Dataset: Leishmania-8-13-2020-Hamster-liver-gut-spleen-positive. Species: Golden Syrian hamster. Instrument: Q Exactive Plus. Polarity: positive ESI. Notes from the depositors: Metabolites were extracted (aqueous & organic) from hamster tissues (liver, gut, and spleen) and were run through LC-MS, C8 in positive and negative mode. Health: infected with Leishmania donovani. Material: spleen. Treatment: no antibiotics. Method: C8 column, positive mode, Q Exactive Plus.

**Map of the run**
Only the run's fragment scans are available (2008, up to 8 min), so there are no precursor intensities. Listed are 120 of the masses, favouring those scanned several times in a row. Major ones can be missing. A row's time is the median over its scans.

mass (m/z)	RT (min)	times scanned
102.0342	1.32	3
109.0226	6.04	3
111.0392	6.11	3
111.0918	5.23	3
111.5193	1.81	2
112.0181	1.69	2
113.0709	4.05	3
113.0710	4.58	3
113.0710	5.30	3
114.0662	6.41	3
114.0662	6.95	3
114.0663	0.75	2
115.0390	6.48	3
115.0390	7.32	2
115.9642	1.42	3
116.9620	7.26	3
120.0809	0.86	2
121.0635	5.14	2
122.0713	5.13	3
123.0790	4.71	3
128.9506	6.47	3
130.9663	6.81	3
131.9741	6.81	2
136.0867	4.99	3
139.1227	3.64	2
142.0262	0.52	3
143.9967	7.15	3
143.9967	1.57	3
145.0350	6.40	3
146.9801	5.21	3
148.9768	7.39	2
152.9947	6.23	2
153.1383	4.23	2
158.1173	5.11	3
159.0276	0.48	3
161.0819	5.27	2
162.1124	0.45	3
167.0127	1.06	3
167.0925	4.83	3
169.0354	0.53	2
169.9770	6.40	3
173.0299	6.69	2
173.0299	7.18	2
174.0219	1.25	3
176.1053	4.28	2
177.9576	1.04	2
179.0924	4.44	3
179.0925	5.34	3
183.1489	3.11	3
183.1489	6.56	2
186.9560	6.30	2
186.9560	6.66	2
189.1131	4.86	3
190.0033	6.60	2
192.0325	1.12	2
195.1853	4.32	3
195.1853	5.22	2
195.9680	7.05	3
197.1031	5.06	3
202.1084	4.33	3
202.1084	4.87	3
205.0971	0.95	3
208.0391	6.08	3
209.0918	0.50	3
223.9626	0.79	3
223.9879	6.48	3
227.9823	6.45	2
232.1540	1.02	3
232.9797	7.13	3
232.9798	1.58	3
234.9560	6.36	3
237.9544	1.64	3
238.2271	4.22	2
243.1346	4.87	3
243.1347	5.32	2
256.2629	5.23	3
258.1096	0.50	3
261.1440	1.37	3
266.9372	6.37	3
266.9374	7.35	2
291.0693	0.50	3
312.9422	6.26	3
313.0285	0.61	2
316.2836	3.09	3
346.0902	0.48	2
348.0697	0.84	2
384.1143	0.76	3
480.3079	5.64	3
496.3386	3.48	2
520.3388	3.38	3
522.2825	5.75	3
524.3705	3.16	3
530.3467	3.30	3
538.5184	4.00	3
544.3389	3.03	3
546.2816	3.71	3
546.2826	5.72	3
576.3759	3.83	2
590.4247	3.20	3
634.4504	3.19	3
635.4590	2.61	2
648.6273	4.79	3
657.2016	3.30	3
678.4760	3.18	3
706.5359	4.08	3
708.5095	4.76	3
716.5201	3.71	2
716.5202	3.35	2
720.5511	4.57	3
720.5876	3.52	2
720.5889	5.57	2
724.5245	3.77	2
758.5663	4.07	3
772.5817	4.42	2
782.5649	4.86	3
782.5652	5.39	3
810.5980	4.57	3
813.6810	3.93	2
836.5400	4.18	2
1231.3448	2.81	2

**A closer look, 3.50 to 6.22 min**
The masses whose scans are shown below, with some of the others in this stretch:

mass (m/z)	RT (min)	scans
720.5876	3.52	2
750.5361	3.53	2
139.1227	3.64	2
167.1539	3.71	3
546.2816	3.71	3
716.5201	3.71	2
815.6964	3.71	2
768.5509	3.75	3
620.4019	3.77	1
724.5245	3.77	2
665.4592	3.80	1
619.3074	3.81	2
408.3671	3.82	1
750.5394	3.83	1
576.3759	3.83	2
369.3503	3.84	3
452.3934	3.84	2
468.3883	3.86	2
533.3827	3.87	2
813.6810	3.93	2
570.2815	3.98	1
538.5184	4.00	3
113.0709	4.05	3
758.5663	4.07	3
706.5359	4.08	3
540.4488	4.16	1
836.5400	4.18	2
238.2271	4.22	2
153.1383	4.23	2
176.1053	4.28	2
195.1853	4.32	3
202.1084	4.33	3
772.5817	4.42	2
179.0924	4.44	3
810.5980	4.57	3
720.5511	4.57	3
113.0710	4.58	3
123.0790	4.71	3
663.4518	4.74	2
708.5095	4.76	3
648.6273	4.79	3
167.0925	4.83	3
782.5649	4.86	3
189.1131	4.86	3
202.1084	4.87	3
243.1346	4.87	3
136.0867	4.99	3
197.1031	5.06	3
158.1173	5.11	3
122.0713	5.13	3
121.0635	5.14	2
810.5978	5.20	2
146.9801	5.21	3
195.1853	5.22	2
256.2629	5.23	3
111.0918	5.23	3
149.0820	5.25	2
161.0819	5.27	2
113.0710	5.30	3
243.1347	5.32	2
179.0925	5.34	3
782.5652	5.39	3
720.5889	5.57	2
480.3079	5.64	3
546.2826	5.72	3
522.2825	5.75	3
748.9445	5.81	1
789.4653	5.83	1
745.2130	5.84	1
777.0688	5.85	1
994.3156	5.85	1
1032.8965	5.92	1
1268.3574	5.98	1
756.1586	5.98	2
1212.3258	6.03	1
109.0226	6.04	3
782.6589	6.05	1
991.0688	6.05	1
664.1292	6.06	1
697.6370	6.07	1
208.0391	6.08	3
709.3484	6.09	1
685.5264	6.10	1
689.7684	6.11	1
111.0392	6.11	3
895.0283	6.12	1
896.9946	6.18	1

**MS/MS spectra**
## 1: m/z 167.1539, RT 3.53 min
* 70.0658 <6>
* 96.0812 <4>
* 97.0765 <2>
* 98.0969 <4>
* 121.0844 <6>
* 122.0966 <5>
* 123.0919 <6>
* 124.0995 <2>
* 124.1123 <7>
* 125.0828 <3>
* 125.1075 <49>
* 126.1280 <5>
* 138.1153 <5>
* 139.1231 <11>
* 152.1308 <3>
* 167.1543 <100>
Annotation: Ion formula C10H19N2+; adduct and structure open.
Peaks: m/z 167.1543 precursor; m/z 139.1231 C8H15N2+; m/z 126.1280 C8H16N+; m/z 125.1075 C7H13N2+; m/z 124.1123 C8H14N+; m/z 123.0919 C7H11N2+; m/z 122.0966 C8H12N+; m/z 98.0969 C6H12N+; m/z 97.0765 C5H9N2+; m/z 96.0812 C6H10N+; m/z 70.0658 C4H8N+

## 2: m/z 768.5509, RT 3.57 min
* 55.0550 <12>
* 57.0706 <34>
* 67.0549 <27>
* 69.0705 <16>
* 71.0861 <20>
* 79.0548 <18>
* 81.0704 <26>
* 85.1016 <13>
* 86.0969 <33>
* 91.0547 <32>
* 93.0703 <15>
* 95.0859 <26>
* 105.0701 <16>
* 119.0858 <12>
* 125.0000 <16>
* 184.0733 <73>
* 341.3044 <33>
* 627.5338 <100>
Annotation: Ion formula C43H79NO8P+; adduct and structure open. Likely class: Glycerophospholipids.
Peaks: m/z 627.5338 C41H71O4+; m/z 341.3044 C21H41O3+; m/z 184.0733 C5H15NO4P+; m/z 125.0000 C2H6O4P+; m/z 119.0858 C9H11+; m/z 105.0701 C8H9+; m/z 95.0859 C7H11+; m/z 93.0703 C7H9+; m/z 91.0547 C7H7+; m/z 86.0969 C5H12N+; m/z 85.1016 C6H13+; m/z 81.0704 C6H9+; m/z 79.0548 C6H7+; m/z 71.0861 C5H11+; m/z 69.0705 C5H9+; m/z 67.0549 C5H7+; m/z 57.0706 C4H9+; m/z 55.0550 C4H7+

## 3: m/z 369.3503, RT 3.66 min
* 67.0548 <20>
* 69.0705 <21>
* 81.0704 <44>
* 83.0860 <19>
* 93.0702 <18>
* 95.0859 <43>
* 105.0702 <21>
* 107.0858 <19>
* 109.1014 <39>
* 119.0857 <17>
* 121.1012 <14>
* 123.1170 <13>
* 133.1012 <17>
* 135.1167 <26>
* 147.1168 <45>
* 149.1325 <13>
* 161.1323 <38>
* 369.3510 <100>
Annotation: Ion formula C27H45+; adduct and structure open. Likely class: Steroids and steroid derivatives.
Peaks: m/z 369.3510 precursor; m/z 161.1323 C12H17+; m/z 149.1325 C11H17+; m/z 147.1168 C11H15+; m/z 135.1167 C10H15+; m/z 133.1012 C10H13+; m/z 123.1170 C9H15+; m/z 121.1012 C9H13+; m/z 119.0857 C9H11+; m/z 109.1014 C8H13+; m/z 107.0858 C8H11+; m/z 105.0702 C8H9+; m/z 95.0859 C7H11+; m/z 93.0702 C7H9+; m/z 83.0860 C6H11+; m/z 81.0704 C6H9+; m/z 69.0705 C5H9+; m/z 67.0548 C5H7+

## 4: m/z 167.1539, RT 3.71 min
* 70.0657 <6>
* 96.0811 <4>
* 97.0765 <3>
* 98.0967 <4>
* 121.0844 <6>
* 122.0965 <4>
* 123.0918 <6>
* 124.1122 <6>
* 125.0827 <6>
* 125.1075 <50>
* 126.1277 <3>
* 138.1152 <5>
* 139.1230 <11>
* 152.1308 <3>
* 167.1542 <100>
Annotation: Ion formula C10H19N2+; adduct and structure open.
Peaks: m/z 167.1542 precursor; m/z 139.1230 C8H15N2+; m/z 126.1277 C8H16N+; m/z 125.1075 C7H13N2+; m/z 124.1122 C8H14N+; m/z 123.0918 C7H11N2+; m/z 122.0965 C8H12N+; m/z 98.0967 C6H12N+; m/z 97.0765 C5H9N2+; m/z 96.0811 C6H10N+; m/z 70.0657 C4H8N+

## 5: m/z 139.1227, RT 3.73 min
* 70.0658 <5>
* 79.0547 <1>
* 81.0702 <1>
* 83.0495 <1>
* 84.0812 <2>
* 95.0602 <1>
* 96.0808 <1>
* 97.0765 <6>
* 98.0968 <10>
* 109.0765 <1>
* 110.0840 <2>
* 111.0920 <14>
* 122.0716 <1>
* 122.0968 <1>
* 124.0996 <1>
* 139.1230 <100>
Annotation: Ion formula C8H15N2+; adduct and structure open.
Peaks: m/z 139.1230 precursor; m/z 122.0968 C8H12N+; m/z 111.0920 C6H11N2+; m/z 109.0765 C6H9N2+; m/z 98.0968 C6H12N+; m/z 97.0765 C5H9N2+; m/z 96.0808 C6H10N+; m/z 95.0602 C5H7N2+; m/z 84.0812 C5H10N+; m/z 81.0702 C6H9+; m/z 79.0547 C6H7+; m/z 70.0658 C4H8N+

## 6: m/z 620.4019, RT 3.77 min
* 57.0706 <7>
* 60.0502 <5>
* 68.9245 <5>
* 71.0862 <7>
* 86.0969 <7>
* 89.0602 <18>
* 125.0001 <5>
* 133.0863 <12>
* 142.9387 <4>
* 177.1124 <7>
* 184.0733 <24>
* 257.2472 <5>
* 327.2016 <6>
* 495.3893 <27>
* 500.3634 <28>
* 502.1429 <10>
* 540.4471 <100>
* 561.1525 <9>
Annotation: Precursor loses SO3 to 540.4471. Low-mass fragments fit 133.0863 C6H13O3+, 89.0602 C4H9O2+, 86.0969 C5H12N+, 71.0862 C5H11+, 57.0706 C4H9+.

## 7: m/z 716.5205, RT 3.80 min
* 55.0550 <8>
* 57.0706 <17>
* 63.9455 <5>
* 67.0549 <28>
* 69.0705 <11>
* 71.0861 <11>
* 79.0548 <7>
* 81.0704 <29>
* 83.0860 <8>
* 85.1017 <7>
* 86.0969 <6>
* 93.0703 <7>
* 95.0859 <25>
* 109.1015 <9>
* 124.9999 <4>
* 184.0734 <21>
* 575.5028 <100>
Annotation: Ion formula C39H75NO8P+; adduct and structure open. Likely class: Glycerophospholipids.
Peaks: m/z 575.5028 C37H67O4+; m/z 184.0734 C5H15NO4P+; m/z 124.9999 C2H6O4P+; m/z 109.1015 C8H13+; m/z 95.0859 C7H11+; m/z 93.0703 C7H9+; m/z 86.0969 C5H12N+; m/z 85.1017 C6H13+; m/z 83.0860 C6H11+; m/z 81.0704 C6H9+; m/z 79.0548 C6H7+; m/z 71.0861 C5H11+; m/z 69.0705 C5H9+; m/z 67.0549 C5H7+; m/z 57.0706 C4H9+; m/z 55.0550 C4H7+

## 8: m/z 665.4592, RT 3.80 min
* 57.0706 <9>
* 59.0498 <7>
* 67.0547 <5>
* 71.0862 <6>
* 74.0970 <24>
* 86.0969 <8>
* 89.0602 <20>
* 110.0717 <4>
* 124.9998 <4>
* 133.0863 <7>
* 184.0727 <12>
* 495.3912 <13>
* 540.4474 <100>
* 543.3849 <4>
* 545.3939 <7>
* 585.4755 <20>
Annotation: Ion formula probably C34H61N6O7+. This spectrum alone may not be enough to confirm it.
Peaks: m/z 540.4474 C29H58N5O4+; m/z 495.3912 C27H51N4O4+; m/z 110.0717 C5H8N3+; m/z 86.0969 C5H12N+; m/z 74.0970 C4H12N+; m/z 71.0862 C5H11+; m/z 67.0547 C5H7+; m/z 59.0498 C3H7O+; m/z 57.0706 C4H9+

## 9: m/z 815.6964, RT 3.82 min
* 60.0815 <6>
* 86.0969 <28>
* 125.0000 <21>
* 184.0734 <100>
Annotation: Lipid: SM 42:1;O2 (C47H95N2O6P, [M+H]+).
Peaks: m/z 184.0734 C5H15NO4P+; m/z 125.0000 C2H6O4P+; m/z 86.0969 C5H12N+; m/z 60.0815 C3H10N+

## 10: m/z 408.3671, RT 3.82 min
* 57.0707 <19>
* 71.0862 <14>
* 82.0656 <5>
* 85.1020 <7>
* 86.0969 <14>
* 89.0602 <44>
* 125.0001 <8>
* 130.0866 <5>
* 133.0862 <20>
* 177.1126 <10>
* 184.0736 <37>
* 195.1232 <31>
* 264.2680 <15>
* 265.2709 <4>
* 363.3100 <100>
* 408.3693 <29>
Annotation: Precursor loses C2H7N to 363.3100. Low-mass fragments fit 89.0602 C4H9O2+, 86.0969 C5H12N+, 85.1020 C6H13+, 82.0656 C5H8N+, 71.0862 C5H11+, 57.0707 C4H9+.

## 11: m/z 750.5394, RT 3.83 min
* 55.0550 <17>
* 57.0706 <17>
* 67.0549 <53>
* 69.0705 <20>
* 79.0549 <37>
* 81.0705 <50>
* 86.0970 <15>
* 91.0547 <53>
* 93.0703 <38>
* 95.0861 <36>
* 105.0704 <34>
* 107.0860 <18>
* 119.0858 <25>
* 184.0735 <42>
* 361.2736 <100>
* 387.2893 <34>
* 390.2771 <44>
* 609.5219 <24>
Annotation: Ion formula C43H77NO7P+; adduct and structure open. Likely class: Glycerophospholipids.
Peaks: m/z 390.2771 C20H41NO4P+; m/z 387.2893 C25H39O3+; m/z 361.2736 C23H37O3+; m/z 184.0735 C5H15NO4P+; m/z 119.0858 C9H11+; m/z 107.0860 C8H11+; m/z 105.0704 C8H9+; m/z 95.0861 C7H11+; m/z 93.0703 C7H9+; m/z 91.0547 C7H7+; m/z 86.0970 C5H12N+; m/z 81.0705 C6H9+; m/z 79.0549 C6H7+; m/z 69.0705 C5H9+; m/z 67.0549 C5H7+; m/z 57.0706 C4H9+; m/z 55.0550 C4H7+

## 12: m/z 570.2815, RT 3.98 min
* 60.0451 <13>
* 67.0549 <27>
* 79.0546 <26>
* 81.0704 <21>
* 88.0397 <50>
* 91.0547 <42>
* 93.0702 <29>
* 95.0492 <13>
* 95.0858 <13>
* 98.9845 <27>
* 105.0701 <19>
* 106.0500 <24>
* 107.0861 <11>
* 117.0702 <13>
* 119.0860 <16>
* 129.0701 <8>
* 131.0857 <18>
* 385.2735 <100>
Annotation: Ion formula C28H45NO9P+; adduct and structure open.
Peaks: m/z 131.0857 C10H11+; m/z 129.0701 C10H9+; m/z 119.0860 C9H11+; m/z 117.0702 C9H9+; m/z 107.0861 C8H11+; m/z 106.0500 C3H8NO3+; m/z 105.0701 C8H9+; m/z 98.9845 H4O4P+; m/z 95.0858 C7H11+; m/z 95.0492 C6H7O+; m/z 93.0702 C7H9+; m/z 91.0547 C7H7+; m/z 88.0397 C3H6NO2+; m/z 81.0704 C6H9+; m/z 79.0546 C6H7+; m/z 67.0549 C5H7+; m/z 60.0451 C2H6NO+

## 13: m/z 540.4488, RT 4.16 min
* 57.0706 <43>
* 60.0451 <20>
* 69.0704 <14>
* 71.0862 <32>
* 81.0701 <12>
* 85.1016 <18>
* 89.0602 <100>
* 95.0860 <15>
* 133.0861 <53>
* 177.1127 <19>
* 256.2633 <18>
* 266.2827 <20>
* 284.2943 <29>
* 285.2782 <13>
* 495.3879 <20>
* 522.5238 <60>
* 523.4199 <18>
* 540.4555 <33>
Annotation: Low-mass fragments fit 95.0860 C7H11+, 89.0602 C4H9O2+, 85.1016 C6H13+, 81.0701 C6H9+, 71.0862 C5H11+, 69.0704 C5H9+, 60.0451 C2H6NO+, 57.0706 C4H9+.

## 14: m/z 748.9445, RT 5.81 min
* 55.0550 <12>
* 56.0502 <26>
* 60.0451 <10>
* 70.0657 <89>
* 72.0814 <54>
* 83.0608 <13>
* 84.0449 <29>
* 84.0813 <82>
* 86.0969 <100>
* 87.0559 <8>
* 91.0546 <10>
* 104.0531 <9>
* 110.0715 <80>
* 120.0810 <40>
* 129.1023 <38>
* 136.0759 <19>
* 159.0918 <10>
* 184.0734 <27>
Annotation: Low-mass fragments fit 159.0918 C10H11N2+, 120.0810 C8H10N+, 110.0715 C5H8N3+, 91.0546 C7H7+, 87.0559 C3H7N2O+, 86.0969 C5H12N+, 84.0813 C5H10N+, 84.0449 C4H6NO+, 83.0608 C4H7N2+, 72.0814 C4H10N+, 70.0657 C4H8N+, 60.0451 C2H6NO+, 56.0502 C3H6N+, 55.0550 C4H7+.

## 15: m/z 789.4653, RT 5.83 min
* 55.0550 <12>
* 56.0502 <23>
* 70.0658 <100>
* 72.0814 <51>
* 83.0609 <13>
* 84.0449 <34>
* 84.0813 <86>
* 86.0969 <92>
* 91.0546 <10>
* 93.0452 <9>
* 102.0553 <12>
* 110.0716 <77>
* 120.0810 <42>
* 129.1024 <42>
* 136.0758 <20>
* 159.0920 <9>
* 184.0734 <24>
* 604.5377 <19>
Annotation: Low-mass fragments fit 159.0920 C10H11N2+, 120.0810 C8H10N+, 110.0716 C5H8N3+, 102.0553 C4H8NO2+, 93.0452 C5H5N2+, 91.0546 C7H7+, 86.0969 C5H12N+, 84.0813 C5H10N+, 84.0449 C4H6NO+, 83.0609 C4H7N2+, 72.0814 C4H10N+, 70.0658 C4H8N+, 56.0502 C3H6N+, 55.0550 C4H7+.

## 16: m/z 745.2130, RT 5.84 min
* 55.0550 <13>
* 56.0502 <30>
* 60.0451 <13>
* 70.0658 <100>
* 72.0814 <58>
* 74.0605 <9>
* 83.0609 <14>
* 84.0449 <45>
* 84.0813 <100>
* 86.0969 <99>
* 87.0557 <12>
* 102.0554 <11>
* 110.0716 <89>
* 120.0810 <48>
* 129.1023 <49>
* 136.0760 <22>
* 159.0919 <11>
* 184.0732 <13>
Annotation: Low-mass fragments fit 159.0919 C10H11N2+, 120.0810 C8H10N+, 110.0716 C5H8N3+, 102.0554 C4H8NO2+, 87.0557 C3H7N2O+, 86.0969 C5H12N+, 84.0813 C5H10N+, 84.0449 C4H6NO+, 83.0609 C4H7N2+, 74.0605 C3H8NO+, 72.0814 C4H10N+, 70.0658 C4H8N+, 60.0451 C2H6NO+, 56.0502 C3H6N+, 55.0550 C4H7+.

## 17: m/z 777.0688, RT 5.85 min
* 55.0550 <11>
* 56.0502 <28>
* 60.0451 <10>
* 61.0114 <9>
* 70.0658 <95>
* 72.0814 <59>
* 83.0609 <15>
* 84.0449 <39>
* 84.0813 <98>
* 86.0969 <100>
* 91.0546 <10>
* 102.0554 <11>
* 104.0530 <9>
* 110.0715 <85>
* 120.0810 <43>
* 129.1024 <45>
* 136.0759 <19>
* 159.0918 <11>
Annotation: Low-mass fragments fit 159.0918 C10H11N2+, 120.0810 C8H10N+, 110.0715 C5H8N3+, 102.0554 C4H8NO2+, 91.0546 C7H7+, 86.0969 C5H12N+, 84.0813 C5H10N+, 84.0449 C4H6NO+, 83.0609 C4H7N2+, 72.0814 C4H10N+, 70.0658 C4H8N+, 60.0451 C2H6NO+, 56.0502 C3H6N+, 55.0550 C4H7+.

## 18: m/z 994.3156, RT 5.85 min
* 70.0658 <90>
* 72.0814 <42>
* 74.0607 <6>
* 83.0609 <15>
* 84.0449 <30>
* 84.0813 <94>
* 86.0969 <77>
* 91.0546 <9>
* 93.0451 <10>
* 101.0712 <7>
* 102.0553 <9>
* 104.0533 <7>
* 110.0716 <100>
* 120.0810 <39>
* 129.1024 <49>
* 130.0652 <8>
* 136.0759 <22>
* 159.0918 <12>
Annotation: Low-mass fragments fit 159.0918 C10H11N2+, 130.0652 C9H8N+, 120.0810 C8H10N+, 110.0716 C5H8N3+, 102.0553 C4H8NO2+, 101.0712 C4H9N2O+, 93.0451 C5H5N2+, 91.0546 C7H7+, 86.0969 C5H12N+, 84.0813 C5H10N+, 84.0449 C4H6NO+, 83.0609 C4H7N2+, 74.0607 C3H8NO+, 72.0814 C4H10N+, 70.0658 C4H8N+.

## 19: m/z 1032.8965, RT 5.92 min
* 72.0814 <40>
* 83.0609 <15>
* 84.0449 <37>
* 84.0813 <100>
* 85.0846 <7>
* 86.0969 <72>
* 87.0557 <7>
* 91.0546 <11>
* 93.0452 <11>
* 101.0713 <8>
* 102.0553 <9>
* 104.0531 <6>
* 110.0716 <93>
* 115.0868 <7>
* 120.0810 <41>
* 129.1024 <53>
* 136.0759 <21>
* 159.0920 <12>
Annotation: Low-mass fragments fit 159.0920 C10H11N2+, 120.0810 C8H10N+, 115.0868 C5H11N2O+, 110.0716 C5H8N3+, 102.0553 C4H8NO2+, 101.0713 C4H9N2O+, 93.0452 C5H5N2+, 91.0546 C7H7+, 87.0557 C3H7N2O+, 86.0969 C5H12N+, 84.0813 C5H10N+, 84.0449 C4H6NO+, 83.0609 C4H7N2+, 72.0814 C4H10N+.

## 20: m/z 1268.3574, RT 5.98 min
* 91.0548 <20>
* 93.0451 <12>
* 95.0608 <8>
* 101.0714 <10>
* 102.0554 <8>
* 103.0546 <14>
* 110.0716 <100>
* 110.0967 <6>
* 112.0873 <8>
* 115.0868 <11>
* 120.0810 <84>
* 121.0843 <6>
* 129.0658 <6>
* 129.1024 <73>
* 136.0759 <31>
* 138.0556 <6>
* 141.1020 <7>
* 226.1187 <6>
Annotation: Low-mass fragments fit 138.0556 C7H8NO2+, 129.0658 C5H9N2O2+, 120.0810 C8H10N+, 115.0868 C5H11N2O+, 110.0967 C7H12N+, 110.0716 C5H8N3+, 103.0546 C8H7+, 102.0554 C4H8NO2+, 101.0714 C4H9N2O+, 95.0608 C5H7N2+, 93.0451 C5H5N2+, 91.0548 C7H7+.

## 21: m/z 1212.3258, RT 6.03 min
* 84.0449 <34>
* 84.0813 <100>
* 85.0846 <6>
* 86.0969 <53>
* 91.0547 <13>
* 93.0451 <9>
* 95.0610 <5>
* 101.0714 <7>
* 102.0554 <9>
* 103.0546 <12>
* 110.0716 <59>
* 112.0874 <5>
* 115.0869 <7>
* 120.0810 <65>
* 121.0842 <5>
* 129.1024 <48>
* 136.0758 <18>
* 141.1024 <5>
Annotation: Low-mass fragments fit 120.0810 C8H10N+, 115.0869 C5H11N2O+, 110.0716 C5H8N3+, 103.0546 C8H7+, 102.0554 C4H8NO2+, 101.0714 C4H9N2O+, 93.0451 C5H5N2+, 91.0547 C7H7+, 86.0969 C5H12N+, 84.0813 C5H10N+, 84.0449 C4H6NO+.

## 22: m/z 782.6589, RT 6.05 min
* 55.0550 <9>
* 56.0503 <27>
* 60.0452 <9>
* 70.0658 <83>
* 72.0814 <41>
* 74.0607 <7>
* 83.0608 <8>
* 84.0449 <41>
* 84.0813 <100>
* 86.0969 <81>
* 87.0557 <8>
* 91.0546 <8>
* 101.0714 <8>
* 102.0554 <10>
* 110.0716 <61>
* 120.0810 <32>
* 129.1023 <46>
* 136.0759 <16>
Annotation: Low-mass fragments fit 120.0810 C8H10N+, 110.0716 C5H8N3+, 102.0554 C4H8NO2+, 101.0714 C4H9N2O+, 91.0546 C7H7+, 87.0557 C3H7N2O+, 86.0969 C5H12N+, 84.0813 C5H10N+, 84.0449 C4H6NO+, 83.0608 C4H7N2+, 74.0607 C3H8NO+, 72.0814 C4H10N+, 70.0658 C4H8N+, 60.0452 C2H6NO+, 56.0503 C3H6N+, 55.0550 C4H7+.

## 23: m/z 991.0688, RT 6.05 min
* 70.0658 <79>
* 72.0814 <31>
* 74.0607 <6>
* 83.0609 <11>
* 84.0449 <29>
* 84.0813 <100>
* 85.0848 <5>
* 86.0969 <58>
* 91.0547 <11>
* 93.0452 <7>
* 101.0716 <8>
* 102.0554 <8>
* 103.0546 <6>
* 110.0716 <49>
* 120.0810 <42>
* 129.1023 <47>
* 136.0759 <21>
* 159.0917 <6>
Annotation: Low-mass fragments fit 159.0917 C10H11N2+, 120.0810 C8H10N+, 110.0716 C5H8N3+, 103.0546 C8H7+, 102.0554 C4H8NO2+, 101.0716 C4H9N2O+, 93.0452 C5H5N2+, 91.0547 C7H7+, 86.0969 C5H12N+, 84.0813 C5H10N+, 84.0449 C4H6NO+, 83.0609 C4H7N2+, 74.0607 C3H8NO+, 72.0814 C4H10N+, 70.0658 C4H8N+.

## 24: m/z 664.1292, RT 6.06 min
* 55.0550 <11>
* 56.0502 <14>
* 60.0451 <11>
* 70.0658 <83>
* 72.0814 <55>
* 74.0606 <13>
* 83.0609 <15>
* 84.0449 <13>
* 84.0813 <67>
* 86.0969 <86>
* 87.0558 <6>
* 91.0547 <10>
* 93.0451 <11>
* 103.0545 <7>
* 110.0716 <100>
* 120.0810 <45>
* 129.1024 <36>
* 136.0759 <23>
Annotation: Low-mass fragments fit 120.0810 C8H10N+, 110.0716 C5H8N3+, 103.0545 C8H7+, 93.0451 C5H5N2+, 91.0547 C7H7+, 87.0558 C3H7N2O+, 86.0969 C5H12N+, 84.0813 C5H10N+, 84.0449 C4H6NO+, 83.0609 C4H7N2+, 74.0606 C3H8NO+, 72.0814 C4H10N+, 70.0658 C4H8N+, 60.0451 C2H6NO+, 56.0502 C3H6N+, 55.0550 C4H7+.

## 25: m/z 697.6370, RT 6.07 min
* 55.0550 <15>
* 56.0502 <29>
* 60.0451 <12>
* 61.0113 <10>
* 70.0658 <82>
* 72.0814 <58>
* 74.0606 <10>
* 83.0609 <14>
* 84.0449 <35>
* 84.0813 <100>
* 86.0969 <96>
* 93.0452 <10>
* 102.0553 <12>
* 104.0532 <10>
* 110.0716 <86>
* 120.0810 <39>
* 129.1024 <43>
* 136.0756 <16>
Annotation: Low-mass fragments fit 120.0810 C8H10N+, 110.0716 C5H8N3+, 102.0553 C4H8NO2+, 93.0452 C5H5N2+, 86.0969 C5H12N+, 84.0813 C5H10N+, 84.0449 C4H6NO+, 83.0609 C4H7N2+, 74.0606 C3H8NO+, 72.0814 C4H10N+, 70.0658 C4H8N+, 60.0451 C2H6NO+, 56.0502 C3H6N+, 55.0550 C4H7+.

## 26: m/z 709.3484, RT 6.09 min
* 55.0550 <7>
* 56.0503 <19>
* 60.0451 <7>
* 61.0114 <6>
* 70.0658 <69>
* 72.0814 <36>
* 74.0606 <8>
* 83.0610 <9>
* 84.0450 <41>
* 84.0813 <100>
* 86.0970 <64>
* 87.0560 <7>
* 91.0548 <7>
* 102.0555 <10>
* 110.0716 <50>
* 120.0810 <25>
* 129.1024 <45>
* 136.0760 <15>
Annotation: Tentative formulas, best first: C30H53N4O15+ 0.11. Low-mass fragments fit 120.0810 C8H10N+, 110.0716 C5H8N3+, 102.0555 C4H8NO2+, 91.0548 C7H7+, 87.0560 C3H7N2O+, 86.0970 C5H12N+, 84.0813 C5H10N+, 84.0450 C4H6NO+, 83.0610 C4H7N2+, 74.0606 C3H8NO+, 72.0814 C4H10N+, 70.0658 C4H8N+, 60.0451 C2H6NO+, 56.0503 C3H6N+, 55.0550 C4H7+.

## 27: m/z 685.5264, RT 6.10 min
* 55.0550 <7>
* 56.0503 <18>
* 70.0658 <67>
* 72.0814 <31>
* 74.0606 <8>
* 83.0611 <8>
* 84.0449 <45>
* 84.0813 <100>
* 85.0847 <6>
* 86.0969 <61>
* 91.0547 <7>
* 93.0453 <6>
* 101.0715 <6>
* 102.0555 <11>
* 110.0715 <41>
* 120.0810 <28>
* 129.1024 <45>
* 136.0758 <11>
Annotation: Low-mass fragments fit 120.0810 C8H10N+, 110.0715 C5H8N3+, 102.0555 C4H8NO2+, 101.0715 C4H9N2O+, 93.0453 C5H5N2+, 91.0547 C7H7+, 86.0969 C5H12N+, 84.0813 C5H10N+, 84.0449 C4H6NO+, 83.0611 C4H7N2+, 74.0606 C3H8NO+, 72.0814 C4H10N+, 70.0658 C4H8N+, 56.0503 C3H6N+, 55.0550 C4H7+.

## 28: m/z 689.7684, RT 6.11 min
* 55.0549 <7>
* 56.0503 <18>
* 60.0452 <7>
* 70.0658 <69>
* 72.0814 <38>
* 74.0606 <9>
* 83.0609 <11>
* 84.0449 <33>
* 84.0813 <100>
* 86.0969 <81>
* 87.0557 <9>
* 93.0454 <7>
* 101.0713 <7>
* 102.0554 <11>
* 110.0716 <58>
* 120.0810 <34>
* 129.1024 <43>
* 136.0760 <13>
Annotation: Low-mass fragments fit 120.0810 C8H10N+, 102.0554 C4H8NO2+, 101.0713 C4H9N2O+, 93.0454 C5H5N2+, 87.0557 C3H7N2O+, 86.0969 C5H12N+, 84.0813 C5H10N+, 84.0449 C4H6NO+, 83.0609 C4H7N2+, 74.0606 C3H8NO+, 72.0814 C4H10N+, 70.0658 C4H8N+, 60.0452 C2H6NO+, 56.0503 C3H6N+, 55.0549 C4H7+.

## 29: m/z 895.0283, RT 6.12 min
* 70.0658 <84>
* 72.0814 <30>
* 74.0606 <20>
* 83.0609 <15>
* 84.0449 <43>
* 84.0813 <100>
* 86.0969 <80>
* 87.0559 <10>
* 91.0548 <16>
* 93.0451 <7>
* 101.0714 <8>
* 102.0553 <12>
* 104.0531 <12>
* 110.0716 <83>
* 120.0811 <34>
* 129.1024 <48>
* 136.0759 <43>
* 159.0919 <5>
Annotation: Low-mass fragments fit 159.0919 C10H11N2+, 120.0811 C8H10N+, 110.0716 C5H8N3+, 102.0553 C4H8NO2+, 101.0714 C4H9N2O+, 93.0451 C5H5N2+, 91.0548 C7H7+, 87.0559 C3H7N2O+, 86.0969 C5H12N+, 84.0813 C5H10N+, 84.0449 C4H6NO+, 83.0609 C4H7N2+, 74.0606 C3H8NO+, 72.0814 C4H10N+, 70.0658 C4H8N+.

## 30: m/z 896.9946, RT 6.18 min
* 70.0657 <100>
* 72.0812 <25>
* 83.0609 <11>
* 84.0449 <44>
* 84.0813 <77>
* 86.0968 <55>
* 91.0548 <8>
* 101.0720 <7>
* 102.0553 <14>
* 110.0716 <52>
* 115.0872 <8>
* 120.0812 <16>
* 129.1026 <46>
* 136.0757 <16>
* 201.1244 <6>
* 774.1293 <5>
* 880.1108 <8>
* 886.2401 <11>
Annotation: Low-mass fragments fit 120.0812 C8H10N+, 115.0872 C5H11N2O+, 102.0553 C4H8NO2+, 101.0720 C4H9N2O+, 91.0548 C7H7+, 86.0968 C5H12N+, 84.0813 C5H10N+, 84.0449 C4H6NO+, 83.0609 C4H7N2+, 72.0812 C4H10N+, 70.0657 C4H8N+.

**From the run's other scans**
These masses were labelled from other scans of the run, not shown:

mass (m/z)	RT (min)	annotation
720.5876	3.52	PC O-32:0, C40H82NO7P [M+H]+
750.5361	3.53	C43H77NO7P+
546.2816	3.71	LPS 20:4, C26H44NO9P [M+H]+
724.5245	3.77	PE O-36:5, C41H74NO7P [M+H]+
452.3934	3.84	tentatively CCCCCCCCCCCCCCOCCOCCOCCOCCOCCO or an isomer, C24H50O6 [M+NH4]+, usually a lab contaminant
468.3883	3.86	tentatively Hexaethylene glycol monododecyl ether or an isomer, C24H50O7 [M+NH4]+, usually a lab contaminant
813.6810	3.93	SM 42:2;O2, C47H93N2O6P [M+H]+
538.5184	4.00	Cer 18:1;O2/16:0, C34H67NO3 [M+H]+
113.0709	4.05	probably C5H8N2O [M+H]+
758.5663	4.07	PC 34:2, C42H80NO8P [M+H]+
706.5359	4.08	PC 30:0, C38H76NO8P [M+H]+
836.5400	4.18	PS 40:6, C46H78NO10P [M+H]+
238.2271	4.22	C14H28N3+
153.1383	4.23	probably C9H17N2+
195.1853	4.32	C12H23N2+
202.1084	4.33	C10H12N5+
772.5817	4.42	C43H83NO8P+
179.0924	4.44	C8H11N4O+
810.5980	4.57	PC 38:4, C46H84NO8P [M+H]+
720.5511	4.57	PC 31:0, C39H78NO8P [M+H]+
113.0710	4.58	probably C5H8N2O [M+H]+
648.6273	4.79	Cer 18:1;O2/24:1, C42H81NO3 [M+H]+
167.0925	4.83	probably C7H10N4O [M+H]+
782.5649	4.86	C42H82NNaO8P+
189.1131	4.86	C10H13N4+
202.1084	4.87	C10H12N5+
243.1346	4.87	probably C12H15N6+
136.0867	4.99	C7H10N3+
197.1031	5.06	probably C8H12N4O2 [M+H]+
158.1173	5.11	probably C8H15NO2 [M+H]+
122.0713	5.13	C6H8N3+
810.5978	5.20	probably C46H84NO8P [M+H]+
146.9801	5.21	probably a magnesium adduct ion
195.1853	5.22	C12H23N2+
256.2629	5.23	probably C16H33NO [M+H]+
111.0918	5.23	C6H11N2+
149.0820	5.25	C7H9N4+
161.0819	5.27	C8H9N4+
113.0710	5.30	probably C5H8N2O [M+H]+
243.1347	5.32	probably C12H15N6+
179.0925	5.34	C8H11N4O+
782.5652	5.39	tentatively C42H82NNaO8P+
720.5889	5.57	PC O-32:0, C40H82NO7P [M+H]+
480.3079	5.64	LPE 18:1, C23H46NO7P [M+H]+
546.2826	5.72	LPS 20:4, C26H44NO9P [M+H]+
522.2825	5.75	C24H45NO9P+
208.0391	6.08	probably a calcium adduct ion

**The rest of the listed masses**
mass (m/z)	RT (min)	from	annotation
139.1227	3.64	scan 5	C8H15N2+
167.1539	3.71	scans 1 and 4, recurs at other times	C10H19N2+ (perhaps background, or a peak's tail)
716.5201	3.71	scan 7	C39H75NO8P+
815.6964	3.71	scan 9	SM 42:1;O2, C47H95N2O6P [M+H]+
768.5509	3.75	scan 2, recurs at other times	C43H79NO8P+ (perhaps background, or a peak's tail)
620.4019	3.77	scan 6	unassigned
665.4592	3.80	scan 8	tentatively C34H61N6O7+
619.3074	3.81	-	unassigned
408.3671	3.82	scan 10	unassigned
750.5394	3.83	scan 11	C43H77NO7P+
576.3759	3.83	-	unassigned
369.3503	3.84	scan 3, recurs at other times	C27H45+ (perhaps background, or a peak's tail)
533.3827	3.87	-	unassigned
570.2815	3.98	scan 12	C28H45NO9P+
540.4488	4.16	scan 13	unassigned
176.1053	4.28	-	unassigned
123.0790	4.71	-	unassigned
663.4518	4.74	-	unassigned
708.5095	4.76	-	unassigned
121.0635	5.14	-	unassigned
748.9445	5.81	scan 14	unassigned
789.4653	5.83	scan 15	unassigned
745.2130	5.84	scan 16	unassigned
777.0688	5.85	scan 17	unassigned
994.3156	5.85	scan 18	unassigned
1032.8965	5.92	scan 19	unassigned
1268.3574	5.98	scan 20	unassigned
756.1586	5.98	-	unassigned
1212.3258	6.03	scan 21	unassigned
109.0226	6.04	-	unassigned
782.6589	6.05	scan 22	unassigned
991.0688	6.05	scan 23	unassigned
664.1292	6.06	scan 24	unassigned
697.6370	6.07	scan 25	unassigned
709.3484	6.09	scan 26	unassigned
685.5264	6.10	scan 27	unassigned
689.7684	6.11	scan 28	unassigned
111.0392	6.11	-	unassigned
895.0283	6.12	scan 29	unassigned
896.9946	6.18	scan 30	unassigned